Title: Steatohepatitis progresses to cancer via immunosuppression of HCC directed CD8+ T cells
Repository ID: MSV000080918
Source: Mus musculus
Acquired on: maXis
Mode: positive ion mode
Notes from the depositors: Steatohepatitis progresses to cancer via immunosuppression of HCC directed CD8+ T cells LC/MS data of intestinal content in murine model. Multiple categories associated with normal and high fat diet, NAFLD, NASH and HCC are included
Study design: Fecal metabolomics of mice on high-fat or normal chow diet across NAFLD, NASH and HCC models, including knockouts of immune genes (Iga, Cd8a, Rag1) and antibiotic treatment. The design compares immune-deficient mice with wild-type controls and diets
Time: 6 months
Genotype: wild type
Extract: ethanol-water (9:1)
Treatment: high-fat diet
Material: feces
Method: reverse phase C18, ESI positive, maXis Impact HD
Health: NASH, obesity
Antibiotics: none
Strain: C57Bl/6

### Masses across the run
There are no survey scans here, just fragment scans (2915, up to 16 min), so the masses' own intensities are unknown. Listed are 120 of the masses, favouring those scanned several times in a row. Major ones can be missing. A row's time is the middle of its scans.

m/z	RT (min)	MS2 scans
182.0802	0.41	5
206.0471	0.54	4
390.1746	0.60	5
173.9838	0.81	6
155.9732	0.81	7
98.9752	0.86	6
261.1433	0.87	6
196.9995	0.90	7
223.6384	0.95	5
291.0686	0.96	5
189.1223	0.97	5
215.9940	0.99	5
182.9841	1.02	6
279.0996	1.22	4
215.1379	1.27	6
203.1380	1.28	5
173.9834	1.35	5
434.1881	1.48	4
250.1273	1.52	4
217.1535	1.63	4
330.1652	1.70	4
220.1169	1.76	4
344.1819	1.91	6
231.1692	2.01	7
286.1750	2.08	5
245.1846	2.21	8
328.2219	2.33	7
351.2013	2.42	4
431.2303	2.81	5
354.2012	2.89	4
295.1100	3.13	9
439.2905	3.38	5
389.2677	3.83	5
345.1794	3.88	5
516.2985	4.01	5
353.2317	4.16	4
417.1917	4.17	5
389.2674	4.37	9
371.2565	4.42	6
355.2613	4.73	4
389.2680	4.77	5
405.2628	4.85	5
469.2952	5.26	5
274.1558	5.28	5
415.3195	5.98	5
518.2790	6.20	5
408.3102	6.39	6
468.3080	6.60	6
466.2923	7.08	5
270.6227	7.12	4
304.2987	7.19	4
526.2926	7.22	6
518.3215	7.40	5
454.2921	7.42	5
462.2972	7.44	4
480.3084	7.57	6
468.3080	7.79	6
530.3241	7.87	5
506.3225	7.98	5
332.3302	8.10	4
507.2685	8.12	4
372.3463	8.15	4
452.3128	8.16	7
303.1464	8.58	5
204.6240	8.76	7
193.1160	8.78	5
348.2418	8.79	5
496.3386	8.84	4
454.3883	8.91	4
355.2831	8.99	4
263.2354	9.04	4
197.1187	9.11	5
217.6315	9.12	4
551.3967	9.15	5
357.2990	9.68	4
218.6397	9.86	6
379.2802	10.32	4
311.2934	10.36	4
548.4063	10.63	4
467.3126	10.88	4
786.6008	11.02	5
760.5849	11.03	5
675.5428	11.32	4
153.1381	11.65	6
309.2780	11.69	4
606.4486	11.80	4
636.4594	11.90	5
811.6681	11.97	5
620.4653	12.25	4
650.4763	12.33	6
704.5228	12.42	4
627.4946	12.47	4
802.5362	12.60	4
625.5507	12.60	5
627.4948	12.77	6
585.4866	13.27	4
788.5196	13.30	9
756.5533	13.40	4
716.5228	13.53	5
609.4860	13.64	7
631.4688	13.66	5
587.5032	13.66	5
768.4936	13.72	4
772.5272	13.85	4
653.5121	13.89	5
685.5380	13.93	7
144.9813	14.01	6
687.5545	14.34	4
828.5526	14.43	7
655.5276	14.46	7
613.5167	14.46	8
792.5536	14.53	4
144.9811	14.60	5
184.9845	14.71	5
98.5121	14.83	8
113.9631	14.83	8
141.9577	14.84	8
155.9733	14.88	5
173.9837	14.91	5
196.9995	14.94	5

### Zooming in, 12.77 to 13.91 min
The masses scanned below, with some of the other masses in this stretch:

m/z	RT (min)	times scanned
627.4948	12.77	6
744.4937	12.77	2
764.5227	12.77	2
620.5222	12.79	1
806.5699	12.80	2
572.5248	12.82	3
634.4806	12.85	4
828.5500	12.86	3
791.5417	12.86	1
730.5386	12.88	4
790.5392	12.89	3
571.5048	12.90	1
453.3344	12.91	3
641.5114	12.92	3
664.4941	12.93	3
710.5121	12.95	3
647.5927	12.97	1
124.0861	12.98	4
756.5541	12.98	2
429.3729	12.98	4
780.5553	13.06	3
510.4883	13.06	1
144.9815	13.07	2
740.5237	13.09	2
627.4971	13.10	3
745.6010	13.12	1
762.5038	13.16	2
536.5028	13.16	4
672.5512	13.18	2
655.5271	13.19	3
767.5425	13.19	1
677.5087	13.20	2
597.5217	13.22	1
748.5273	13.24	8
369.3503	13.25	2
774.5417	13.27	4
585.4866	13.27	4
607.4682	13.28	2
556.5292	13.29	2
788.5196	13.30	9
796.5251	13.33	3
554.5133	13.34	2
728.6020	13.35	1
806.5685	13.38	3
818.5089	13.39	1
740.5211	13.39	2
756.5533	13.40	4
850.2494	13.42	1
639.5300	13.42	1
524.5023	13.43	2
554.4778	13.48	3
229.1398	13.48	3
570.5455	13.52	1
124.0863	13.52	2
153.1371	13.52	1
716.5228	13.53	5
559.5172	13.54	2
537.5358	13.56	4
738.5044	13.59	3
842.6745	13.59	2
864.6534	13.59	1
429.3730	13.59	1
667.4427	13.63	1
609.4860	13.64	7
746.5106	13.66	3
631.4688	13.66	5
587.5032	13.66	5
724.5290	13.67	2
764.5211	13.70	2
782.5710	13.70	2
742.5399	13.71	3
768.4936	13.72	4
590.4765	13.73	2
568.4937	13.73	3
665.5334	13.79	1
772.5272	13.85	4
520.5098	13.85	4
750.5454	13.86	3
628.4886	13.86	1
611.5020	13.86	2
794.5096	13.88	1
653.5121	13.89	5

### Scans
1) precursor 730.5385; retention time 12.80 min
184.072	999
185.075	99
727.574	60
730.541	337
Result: PC 32:2, C40H76NO8P, [M+H]+; phosphatidylcholine by its class-specific fragments.
Peak assignments:
184.072: C5H15NO4P+
730.541: C40H77NO8P+ precursor

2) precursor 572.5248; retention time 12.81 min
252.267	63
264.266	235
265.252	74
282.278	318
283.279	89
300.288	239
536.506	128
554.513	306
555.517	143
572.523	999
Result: Likely formula C34H69NO5 ([M+H]+, ion C34H70NO5+). Estimated probability 0.97.
Peak assignments:
252.267: C17H34N+
264.266: C18H34N+
265.252: C18H33O+
282.278: C18H36NO+
300.288: C18H38NO2+
536.506: C34H66NO3+ (2 H2O lost)
554.513: C34H68NO4+ (H2O lost)
572.523: C34H70NO5+ precursor

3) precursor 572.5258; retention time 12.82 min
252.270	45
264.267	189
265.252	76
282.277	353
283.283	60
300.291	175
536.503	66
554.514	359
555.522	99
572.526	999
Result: Likely formula C34H69NO5 ([M+H]+, ion C34H70NO5+). Estimated probability 0.98.
Peak assignments:
252.270: C17H34N+
264.267: C18H34N+
265.252: C18H33O+
282.277: C18H36NO+
300.291: C18H38NO2+
536.503: C34H66NO3+ (2 H2O lost)
554.514: C34H68NO4+ (H2O lost)
572.526: C34H70NO5+ precursor

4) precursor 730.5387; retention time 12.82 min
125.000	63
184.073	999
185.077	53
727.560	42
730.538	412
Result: Fragments are those of a phosphatidylcholine. Mass fits PC 32:2, C40H76NO8P, as [M+H]+.
Peak assignments:
125.000: C2H6O4P+
184.073: C5H15NO4P+
730.538: C40H77NO8P+ precursor

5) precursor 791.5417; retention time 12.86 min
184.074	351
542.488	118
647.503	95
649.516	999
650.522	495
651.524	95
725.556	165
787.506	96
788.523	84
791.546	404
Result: Best ion formula, uncertain: C45H77NO8P+. What was isolated is the M+1 isotope of that ion. Estimated probability 0.56.

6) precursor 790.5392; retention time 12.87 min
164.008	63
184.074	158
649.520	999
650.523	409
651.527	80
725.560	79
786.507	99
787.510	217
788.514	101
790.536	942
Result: Ion formula C45H77NO8P+; adduct and structure open. Estimated probability 0.99. Likely class: Glycerophospholipids.
Peak assignments:
649.520: C43H69O4+
790.536: C45H77NO8P+ precursor

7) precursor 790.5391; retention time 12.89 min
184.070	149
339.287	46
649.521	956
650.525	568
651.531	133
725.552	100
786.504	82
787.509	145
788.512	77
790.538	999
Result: Ion formula C45H77NO8P+; adduct and structure open. Estimated probability 0.99. Likely class: Glycerophospholipids.
Peak assignments:
339.287: C21H39O3+
649.521: C43H69O4+
650.525: C39H73NO4P+
790.538: C45H77NO8P+ precursor

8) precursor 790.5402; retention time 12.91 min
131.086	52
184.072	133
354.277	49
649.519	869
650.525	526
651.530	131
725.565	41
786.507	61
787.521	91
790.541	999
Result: Ion formula C45H77NO8P+; adduct and structure open. Estimated probability 0.97. Likely class: Glycerophospholipids.
Peak assignments:
131.086: C10H11+
184.072: C5H15NO4P+
649.519: C43H69O4+
650.525: C39H73NO4P+
790.541: C45H77NO8P+ precursor

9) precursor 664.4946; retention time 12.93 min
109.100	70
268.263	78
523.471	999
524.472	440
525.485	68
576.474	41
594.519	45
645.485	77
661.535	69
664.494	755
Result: Ion formula C35H71NO8P+; adduct and structure open. Estimated probability 1.00.
Peak assignments:
109.100: C8H13+
268.263: C17H34NO+
523.471: C33H63O4+
525.485: C33H65O4+
576.474: C32H67NO5P+ (C3H4O3 lost)
664.494: C35H71NO8P+ precursor

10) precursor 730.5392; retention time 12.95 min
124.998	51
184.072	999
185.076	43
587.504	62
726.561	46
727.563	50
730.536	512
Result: Fragments are those of a phosphatidylcholine. Mass fits PC 32:2, C40H76NO8P, as [M+H]+. Only the total of carbons and double bonds is known.
Peak assignments:
184.072: C5H15NO4P+
587.504: C38H67O4+
730.536: C40H77NO8P+ precursor

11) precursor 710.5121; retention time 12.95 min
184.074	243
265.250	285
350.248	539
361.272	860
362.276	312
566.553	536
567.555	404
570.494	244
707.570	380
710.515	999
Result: Ion formula C40H73NO7P+; adduct and structure open. Estimated probability 0.94. Likely class: Glycerophospholipids.
Peak assignments:
265.250: C18H33O+
350.248: C24H32NO+
361.272: C23H37O3+
570.494: C34H69NO3P+
710.515: C40H73NO7P+ precursor

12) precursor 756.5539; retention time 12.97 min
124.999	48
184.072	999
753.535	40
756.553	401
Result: phosphatidylcholine; PC 34:3; C42H78NO8P; [M+H]+.
Peak assignments:
124.999: C2H6O4P+
184.072: C5H15NO4P+
756.553: C42H79NO8P+ precursor

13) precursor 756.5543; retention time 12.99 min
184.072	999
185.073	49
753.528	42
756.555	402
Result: Lipid: PC 34:3 (C42H78NO8P, [M+H]+).
Peak assignments:
184.072: C5H15NO4P+
756.555: C42H79NO8P+ precursor

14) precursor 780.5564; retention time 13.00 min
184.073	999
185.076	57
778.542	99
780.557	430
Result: Likely formula C44H78NO8P ([M+H]+, ion C44H79NO8P+). Estimated probability 0.96. Likely class: Glycerophospholipids.
Peak assignments:
184.073: C5H15NO4P+
780.557: C44H79NO8P+ precursor

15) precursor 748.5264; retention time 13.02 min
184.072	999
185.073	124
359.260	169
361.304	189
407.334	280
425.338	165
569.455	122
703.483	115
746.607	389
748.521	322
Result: Best ion formula, uncertain: C43H75NO7P+. Estimated probability 0.80. Likely class: Glycerophospholipids.
Peak assignments:
184.072: C5H15NO4P+
748.521: C43H75NO7P+ precursor

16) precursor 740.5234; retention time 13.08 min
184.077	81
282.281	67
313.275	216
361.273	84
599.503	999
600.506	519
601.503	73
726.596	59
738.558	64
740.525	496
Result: Ion formula C41H75NO8P+; adduct and structure open. Estimated probability 1.00. Likely class: Glycerophospholipids.
Peak assignments:
282.281: C18H36NO+
361.273: C23H37O3+
599.503: C39H67O4+
600.506: C35H71NO4P+
740.525: C41H75NO8P+ precursor

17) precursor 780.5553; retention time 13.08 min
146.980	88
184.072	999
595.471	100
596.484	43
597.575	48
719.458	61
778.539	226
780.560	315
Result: Likely formula C44H78NO8P ([M+H]+, ion C44H79NO8P+). Estimated probability 0.94. Likely class: Glycerophospholipids.
Peak assignments:
184.072: C5H15NO4P+
780.560: C44H79NO8P+ precursor

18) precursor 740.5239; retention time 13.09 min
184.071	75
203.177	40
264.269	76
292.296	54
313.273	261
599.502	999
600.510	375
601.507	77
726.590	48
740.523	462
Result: Ion formula C41H75NO8P+; adduct and structure open. Estimated probability 1.00. Likely class: Glycerophospholipids.
Peak assignments:
184.071: C5H15NO4P+
203.177: C15H23+
264.269: C18H34N+
313.273: C19H37O3+
599.502: C39H67O4+
600.510: C35H71NO4P+
740.523: C41H75NO8P+ precursor

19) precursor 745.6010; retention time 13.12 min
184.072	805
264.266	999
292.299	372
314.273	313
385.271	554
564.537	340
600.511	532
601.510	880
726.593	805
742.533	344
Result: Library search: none. No confident formula.

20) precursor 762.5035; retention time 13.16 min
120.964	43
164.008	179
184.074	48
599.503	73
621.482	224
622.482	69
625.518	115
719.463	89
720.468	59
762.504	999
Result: Ion formula C41H74NNaO8P+; adduct and structure open. Estimated probability 0.97. Likely class: Glycerophospholipids. This ion alone may not settle the call.
Peak assignments:
164.008: C2H8NNaO4P+
621.482: C39H66NaO4+
625.518: C39H70NaO4+
719.463: C39H69NaO8P+ (C2H5N lost)
762.504: C41H74NNaO8P+ precursor

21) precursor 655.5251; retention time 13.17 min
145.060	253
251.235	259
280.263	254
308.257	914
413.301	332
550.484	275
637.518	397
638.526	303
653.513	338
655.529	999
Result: Likely formula C37H70N2O7 ([M+H]+, ion C37H71N2O7+). Estimated probability 0.96.
Peak assignments:
145.060: C5H9N2O3+
251.235: C17H31O+
280.263: C18H34NO+
308.257: C19H34NO2+
413.301: C22H41N2O5+
550.484: C34H64NO4+
637.518: C37H69N2O6+ (H2O lost)
655.529: C37H71N2O7+ precursor

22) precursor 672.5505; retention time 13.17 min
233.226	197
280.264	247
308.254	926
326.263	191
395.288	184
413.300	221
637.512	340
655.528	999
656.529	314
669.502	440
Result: Appears at about the same time as scan 21, and the two masses fit one molecule, C37H70N2O7, as [M+H]+ there and [M+NH4]+ here. [M+NH4]+ of C37H70N2O7; probably NAGlySer 15:0/17:0, CCCCCCCCCCCCCCC(=O)OC(CCCCCCCC)CCCCCCCC(=O)NCC(=O)NC(CO)C(=O)O or a near isomer. Estimated probability 0.74. Likely class: Carboxylic acids and derivatives.
Peak assignments:
233.226: C17H29+
280.264: C18H34NO+
413.300: C22H41N2O5+
637.512: C37H69N2O6+ (H2O + NH3 lost)
655.528: C37H71N2O7+ (NH3 lost)

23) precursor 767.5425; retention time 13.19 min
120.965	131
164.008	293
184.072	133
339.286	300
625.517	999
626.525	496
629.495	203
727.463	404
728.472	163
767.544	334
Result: Best ion formula, uncertain: C43H77NO8P+. What was isolated is the M+1 isotope of that ion. Estimated probability 0.74.

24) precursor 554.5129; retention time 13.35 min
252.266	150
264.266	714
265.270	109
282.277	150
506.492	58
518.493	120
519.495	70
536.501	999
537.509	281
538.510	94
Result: [M+H]+ of C34H67NO4. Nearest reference: Cer 34:1;O3; the fit is partial. Class: ceramide.
Peak assignments:
252.266: C17H34N+
282.277: C18H36NO+
506.492: C33H64NO2+ (CH4O2 lost)
518.493: C34H64NO2+ (2 H2O lost)
536.501: C34H66NO3+ (H2O lost)

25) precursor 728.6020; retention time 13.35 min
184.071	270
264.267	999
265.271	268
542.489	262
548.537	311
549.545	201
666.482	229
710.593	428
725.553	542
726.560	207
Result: The fragments point to hexosylceramide: HexCer 18:1;O2/18:0, C42H81NO8, [M+H]+.
Peak assignments:
264.267: C18H34N+
548.537: C36H70NO2+
710.593: C42H80NO7+ (H2O lost)

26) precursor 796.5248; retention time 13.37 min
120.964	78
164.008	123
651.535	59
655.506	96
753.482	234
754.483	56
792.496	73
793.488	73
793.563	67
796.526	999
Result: Ion formula C45H76NNaO7P+; adduct and structure open. Estimated probability 0.93. Likely class: Glycerophospholipids. This ion alone may not settle the call.
Peak assignments:
164.008: C2H8NNaO4P+
753.482: C43H71NaO7P+ (C2H5N lost)
796.526: C45H76NNaO7P+ precursor

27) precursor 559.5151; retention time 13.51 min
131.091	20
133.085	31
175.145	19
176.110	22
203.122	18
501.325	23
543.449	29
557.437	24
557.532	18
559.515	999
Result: Ion formula C34H68N2NaO2+; adduct and structure open. This ion alone may not settle the call.

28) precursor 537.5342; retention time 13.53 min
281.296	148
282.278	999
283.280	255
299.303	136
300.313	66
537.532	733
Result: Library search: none. Formula candidates: C34H69N2O2+ 0.41.

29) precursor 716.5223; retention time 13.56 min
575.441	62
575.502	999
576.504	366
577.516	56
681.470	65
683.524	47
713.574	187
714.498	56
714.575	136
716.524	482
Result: Lipid: PE 34:2 (C39H74NO8P, [M+H]+).
Peak assignments:
575.441: C32H64O6P+
575.502: C37H67O4+
577.516: C37H69O4+
716.524: C39H75NO8P+ precursor

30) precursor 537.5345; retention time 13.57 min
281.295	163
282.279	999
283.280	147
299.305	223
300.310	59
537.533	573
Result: Likely formula C34H68N2O2 ([M+H]+, ion C34H69N2O2+). Estimated probability 0.96. Likely class: Fatty Acyls.
Peak assignments:
281.295: C18H37N2+
282.279: C18H36NO+
299.305: C18H39N2O+
537.533: C34H69N2O2+ precursor
Chance of each structure for C34H68N2O2 [M+H]+:
N-[2-(hexadecanoylamino)ethyl]hexadecanamide, CCCCCCCCCCCCCCCC(=O)NCCNC(=O)CCCCCCCCCCCCCCC, p=38%
none of these, p=62%

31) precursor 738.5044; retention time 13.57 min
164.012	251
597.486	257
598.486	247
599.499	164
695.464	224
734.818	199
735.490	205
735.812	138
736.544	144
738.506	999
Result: Elutes with scan 29, and the two masses fit one molecule, C39H74NO8P, as [M+H]+ there and [M+Na]+ here. So this ion is probably C39H74NNaO8P+.
Peak assignments:
599.499: C37H68NaO4+
695.464: C37H69NaO8P+ (C2H5N lost)
738.506: C39H74NNaO8P+ precursor

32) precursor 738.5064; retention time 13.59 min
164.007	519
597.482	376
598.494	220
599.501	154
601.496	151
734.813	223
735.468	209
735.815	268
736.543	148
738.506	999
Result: Elutes with scan 29, and together they fit one molecule, C39H74NO8P, as [M+H]+ there and [M+Na]+ here. The ion is then C39H74NNaO8P+.
Peak assignments:
164.007: C2H8NNaO4P+
597.482: C37H66NaO4+
599.501: C37H68NaO4+
738.506: C39H74NNaO8P+ precursor

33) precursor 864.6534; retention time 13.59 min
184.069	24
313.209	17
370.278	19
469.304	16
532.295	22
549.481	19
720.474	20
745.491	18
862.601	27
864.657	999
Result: Best ion formula, uncertain: C48H91NNaO10+. This ion alone may not settle the call. Estimated probability 0.72.

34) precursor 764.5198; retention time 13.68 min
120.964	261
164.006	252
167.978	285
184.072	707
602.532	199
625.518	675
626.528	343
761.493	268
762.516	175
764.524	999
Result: Best ion formula, uncertain: C41H76NNaO8P+. This ion alone may not settle the call.

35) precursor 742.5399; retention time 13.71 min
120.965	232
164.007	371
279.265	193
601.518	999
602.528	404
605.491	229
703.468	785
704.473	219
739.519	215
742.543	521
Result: Lipid: PE 36:3 (C41H76NO8P, [M+H]+).
Peak assignments:
279.265: C19H35O+
601.518: C39H69O4+
742.543: C41H77NO8P+ precursor

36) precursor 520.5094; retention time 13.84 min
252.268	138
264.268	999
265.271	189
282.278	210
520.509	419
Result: Ion formula C34H66NO2+; adduct and structure open. Estimated probability 1.00.
Peak assignments:
252.268: C17H34N+
264.268: C18H34N+
282.278: C18H36NO+
520.509: C34H66NO2+ precursor

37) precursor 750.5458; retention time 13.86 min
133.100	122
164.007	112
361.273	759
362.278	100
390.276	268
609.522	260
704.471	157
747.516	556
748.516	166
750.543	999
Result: Likely formula C43H76NO7P ([M+H]+, ion C43H77NO7P+). Estimated probability 0.97.
Peak assignments:
133.100: C10H13+
361.273: C23H37O3+
609.522: C41H69O3+
750.543: C43H77NO7P+ precursor

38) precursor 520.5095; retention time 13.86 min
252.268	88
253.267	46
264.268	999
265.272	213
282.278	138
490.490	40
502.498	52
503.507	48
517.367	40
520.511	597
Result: Level 3: Cer 18:1;O2/16:0 | C34H67NO3 | [M+H-H2O]+.
Peak assignments:
252.268: C17H34N+
264.268: C18H34N+
282.278: C18H36NO+
502.498: C34H64NO+ (H2O lost)
520.511: C34H66NO2+ precursor

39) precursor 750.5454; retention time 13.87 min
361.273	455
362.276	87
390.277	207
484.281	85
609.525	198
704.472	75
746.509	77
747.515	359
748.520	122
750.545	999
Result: Ion formula C43H77NO7P+; adduct and structure open. Estimated probability 0.99. Likely class: Glycerophospholipids.
Peak assignments:
361.273: C23H37O3+
484.281: C25H43NO6P+
609.525: C41H69O3+
750.545: C43H77NO7P+ precursor

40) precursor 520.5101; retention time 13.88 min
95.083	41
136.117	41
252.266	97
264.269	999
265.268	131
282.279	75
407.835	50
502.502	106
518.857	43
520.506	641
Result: [M+H-H2O]+ of Cer 18:1;O2/16:0, C34H67NO3 (rule-based lipid annotation).
Peak assignments:
252.266: C17H34N+
264.269: C18H34N+
282.279: C18H36NO+
520.506: C34H66NO2+ precursor

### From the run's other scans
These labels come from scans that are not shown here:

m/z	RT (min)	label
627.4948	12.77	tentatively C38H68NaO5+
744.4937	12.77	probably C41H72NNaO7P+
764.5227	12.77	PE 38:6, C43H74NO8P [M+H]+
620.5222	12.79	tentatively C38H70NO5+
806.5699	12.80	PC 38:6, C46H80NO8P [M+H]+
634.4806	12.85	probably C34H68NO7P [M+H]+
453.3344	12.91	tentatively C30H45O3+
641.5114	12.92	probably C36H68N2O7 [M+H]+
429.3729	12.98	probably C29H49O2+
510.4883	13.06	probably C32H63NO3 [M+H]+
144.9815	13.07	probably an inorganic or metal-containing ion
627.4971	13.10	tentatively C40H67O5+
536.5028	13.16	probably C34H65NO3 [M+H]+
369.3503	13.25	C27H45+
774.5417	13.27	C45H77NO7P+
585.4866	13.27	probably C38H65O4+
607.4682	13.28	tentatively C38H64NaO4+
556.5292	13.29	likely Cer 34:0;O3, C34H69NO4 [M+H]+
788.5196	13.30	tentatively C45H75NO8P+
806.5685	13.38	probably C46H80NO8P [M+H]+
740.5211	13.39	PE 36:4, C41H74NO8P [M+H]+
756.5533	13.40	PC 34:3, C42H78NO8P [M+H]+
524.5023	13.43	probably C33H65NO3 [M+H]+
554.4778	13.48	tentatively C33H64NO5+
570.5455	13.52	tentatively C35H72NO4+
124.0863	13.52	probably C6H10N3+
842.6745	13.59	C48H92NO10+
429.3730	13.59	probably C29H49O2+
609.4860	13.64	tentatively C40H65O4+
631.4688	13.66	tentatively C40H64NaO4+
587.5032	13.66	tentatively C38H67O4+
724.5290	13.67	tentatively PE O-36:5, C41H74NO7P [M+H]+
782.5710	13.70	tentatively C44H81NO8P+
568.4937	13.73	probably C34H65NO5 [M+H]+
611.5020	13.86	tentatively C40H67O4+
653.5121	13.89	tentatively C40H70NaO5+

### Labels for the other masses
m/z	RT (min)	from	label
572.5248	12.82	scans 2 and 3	probably C34H69NO5 [M+H]+
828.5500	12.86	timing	probably [M+Na]+ of the molecule that gives 806.5699 (PC 38:6)
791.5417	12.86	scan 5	perhaps an isotope peak of C45H77NO8P+
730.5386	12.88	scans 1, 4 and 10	PC 32:2, C40H76NO8P [M+H]+
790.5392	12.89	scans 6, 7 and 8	C45H77NO8P+
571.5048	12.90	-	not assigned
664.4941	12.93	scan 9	C35H71NO8P+
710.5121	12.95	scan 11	C40H73NO7P+
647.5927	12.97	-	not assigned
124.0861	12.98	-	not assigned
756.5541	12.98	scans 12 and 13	PC 34:3, C42H78NO8P [M+H]+
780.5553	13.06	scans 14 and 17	probably C44H78NO8P [M+H]+
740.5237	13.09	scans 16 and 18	C41H75NO8P+
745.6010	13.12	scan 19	not assigned
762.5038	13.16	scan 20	probably C41H74NNaO8P+
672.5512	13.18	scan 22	likely NAGlySer 15:0/17:0 or an isomer, C37H70N2O7 [M+NH4]+
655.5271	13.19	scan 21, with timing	probably [M+H]+ of the molecule that gives 672.5512 (likely NAGlySer 15:0/17:0 or an isomer)
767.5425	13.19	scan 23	perhaps an isotope peak of C43H77NO8P+
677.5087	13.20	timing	probably [M+Na]+ of the molecule that gives 672.5512 (likely NAGlySer 15:0/17:0 or an isomer)
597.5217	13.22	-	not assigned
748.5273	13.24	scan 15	tentatively C43H75NO7P+
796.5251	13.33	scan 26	probably C45H76NNaO7P+
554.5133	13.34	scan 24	tentatively Cer 34:1;O3 or an isomer, C34H67NO4 [M+H]+
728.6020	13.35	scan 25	HexCer 18:1;O2/18:0, C42H81NO8 [M+H]+
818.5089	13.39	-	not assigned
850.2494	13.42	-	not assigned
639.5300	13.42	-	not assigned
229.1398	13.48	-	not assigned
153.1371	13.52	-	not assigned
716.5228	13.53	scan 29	PE 34:2, C39H74NO8P [M+H]+
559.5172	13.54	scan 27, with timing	probably [M+Na]+ of the molecule that gives 537.5358 (C34H68N2O2)
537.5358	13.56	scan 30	probably C34H68N2O2 [M+H]+
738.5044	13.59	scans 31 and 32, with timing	probably [M+Na]+ of the molecule that gives 716.5228 (PE 34:2)
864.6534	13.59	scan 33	tentatively C48H91NNaO10+
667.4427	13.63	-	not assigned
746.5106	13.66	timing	probably [M+Na]+ of the molecule that gives 724.5290 (tentatively PE O-36:5)
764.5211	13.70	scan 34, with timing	probably [M+Na]+ of the molecule that gives 742.5399 (PE 36:3)
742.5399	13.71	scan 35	PE 36:3, C41H76NO8P [M+H]+
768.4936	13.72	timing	probably [M+2Na-H]+ of the molecule that gives 724.5290 (tentatively PE O-36:5)
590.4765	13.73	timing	probably [M+Na]+ of the molecule that gives 568.4937 (C34H65NO5)
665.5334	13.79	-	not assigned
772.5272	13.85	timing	probably [M+Na]+ of the molecule that gives 750.5454 (C43H76NO7P)
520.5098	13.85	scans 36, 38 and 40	Cer 18:1;O2/16:0, C34H67NO3 [M+H-H2O]+
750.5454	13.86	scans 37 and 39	probably C43H76NO7P [M+H]+
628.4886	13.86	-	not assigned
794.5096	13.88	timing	probably [M+2Na-H]+ of the molecule that gives 750.5454 (C43H76NO7P)

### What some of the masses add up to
- At 12.80 min, 2 masses probably come from one molecule, PC 38:6 (C46H80NO8P): 806.5699 [M+H]+ and 828.5500 [M+Na]+.
- At 13.18 min, 3 masses probably come from one molecule, likely NAGlySer 15:0/17:0 or an isomer (C37H70N2O7): 672.5512 [M+NH4]+, 655.5271 [M+H]+ and 677.5087 [M+Na]+.
- At 13.53 min, 2 masses probably come from one molecule, PE 34:2 (C39H74NO8P): 716.5228 [M+H]+ and 738.5044 [M+Na]+.
- At 13.56 min, 2 masses probably come from one molecule, C34H68N2O2: 537.5358 [M+H]+ and 559.5172 [M+Na]+.
- At 13.67 min, 3 masses probably come from one molecule, tentatively PE O-36:5 (C41H74NO7P): 724.5290 [M+H]+, 746.5106 [M+Na]+ and 768.4936 [M+2Na-H]+.
- At 13.71 min, 2 masses probably come from one molecule, PE 36:3 (C41H76NO8P): 742.5399 [M+H]+ and 764.5211 [M+Na]+.
- At 13.73 min, 2 masses probably come from one molecule, C34H65NO5: 568.4937 [M+H]+ and 590.4765 [M+Na]+.
- At 13.86 min, 3 masses probably come from one molecule, C43H76NO7P: 750.5454 [M+H]+, 772.5272 [M+Na]+ and 794.5096 [M+2Na-H]+.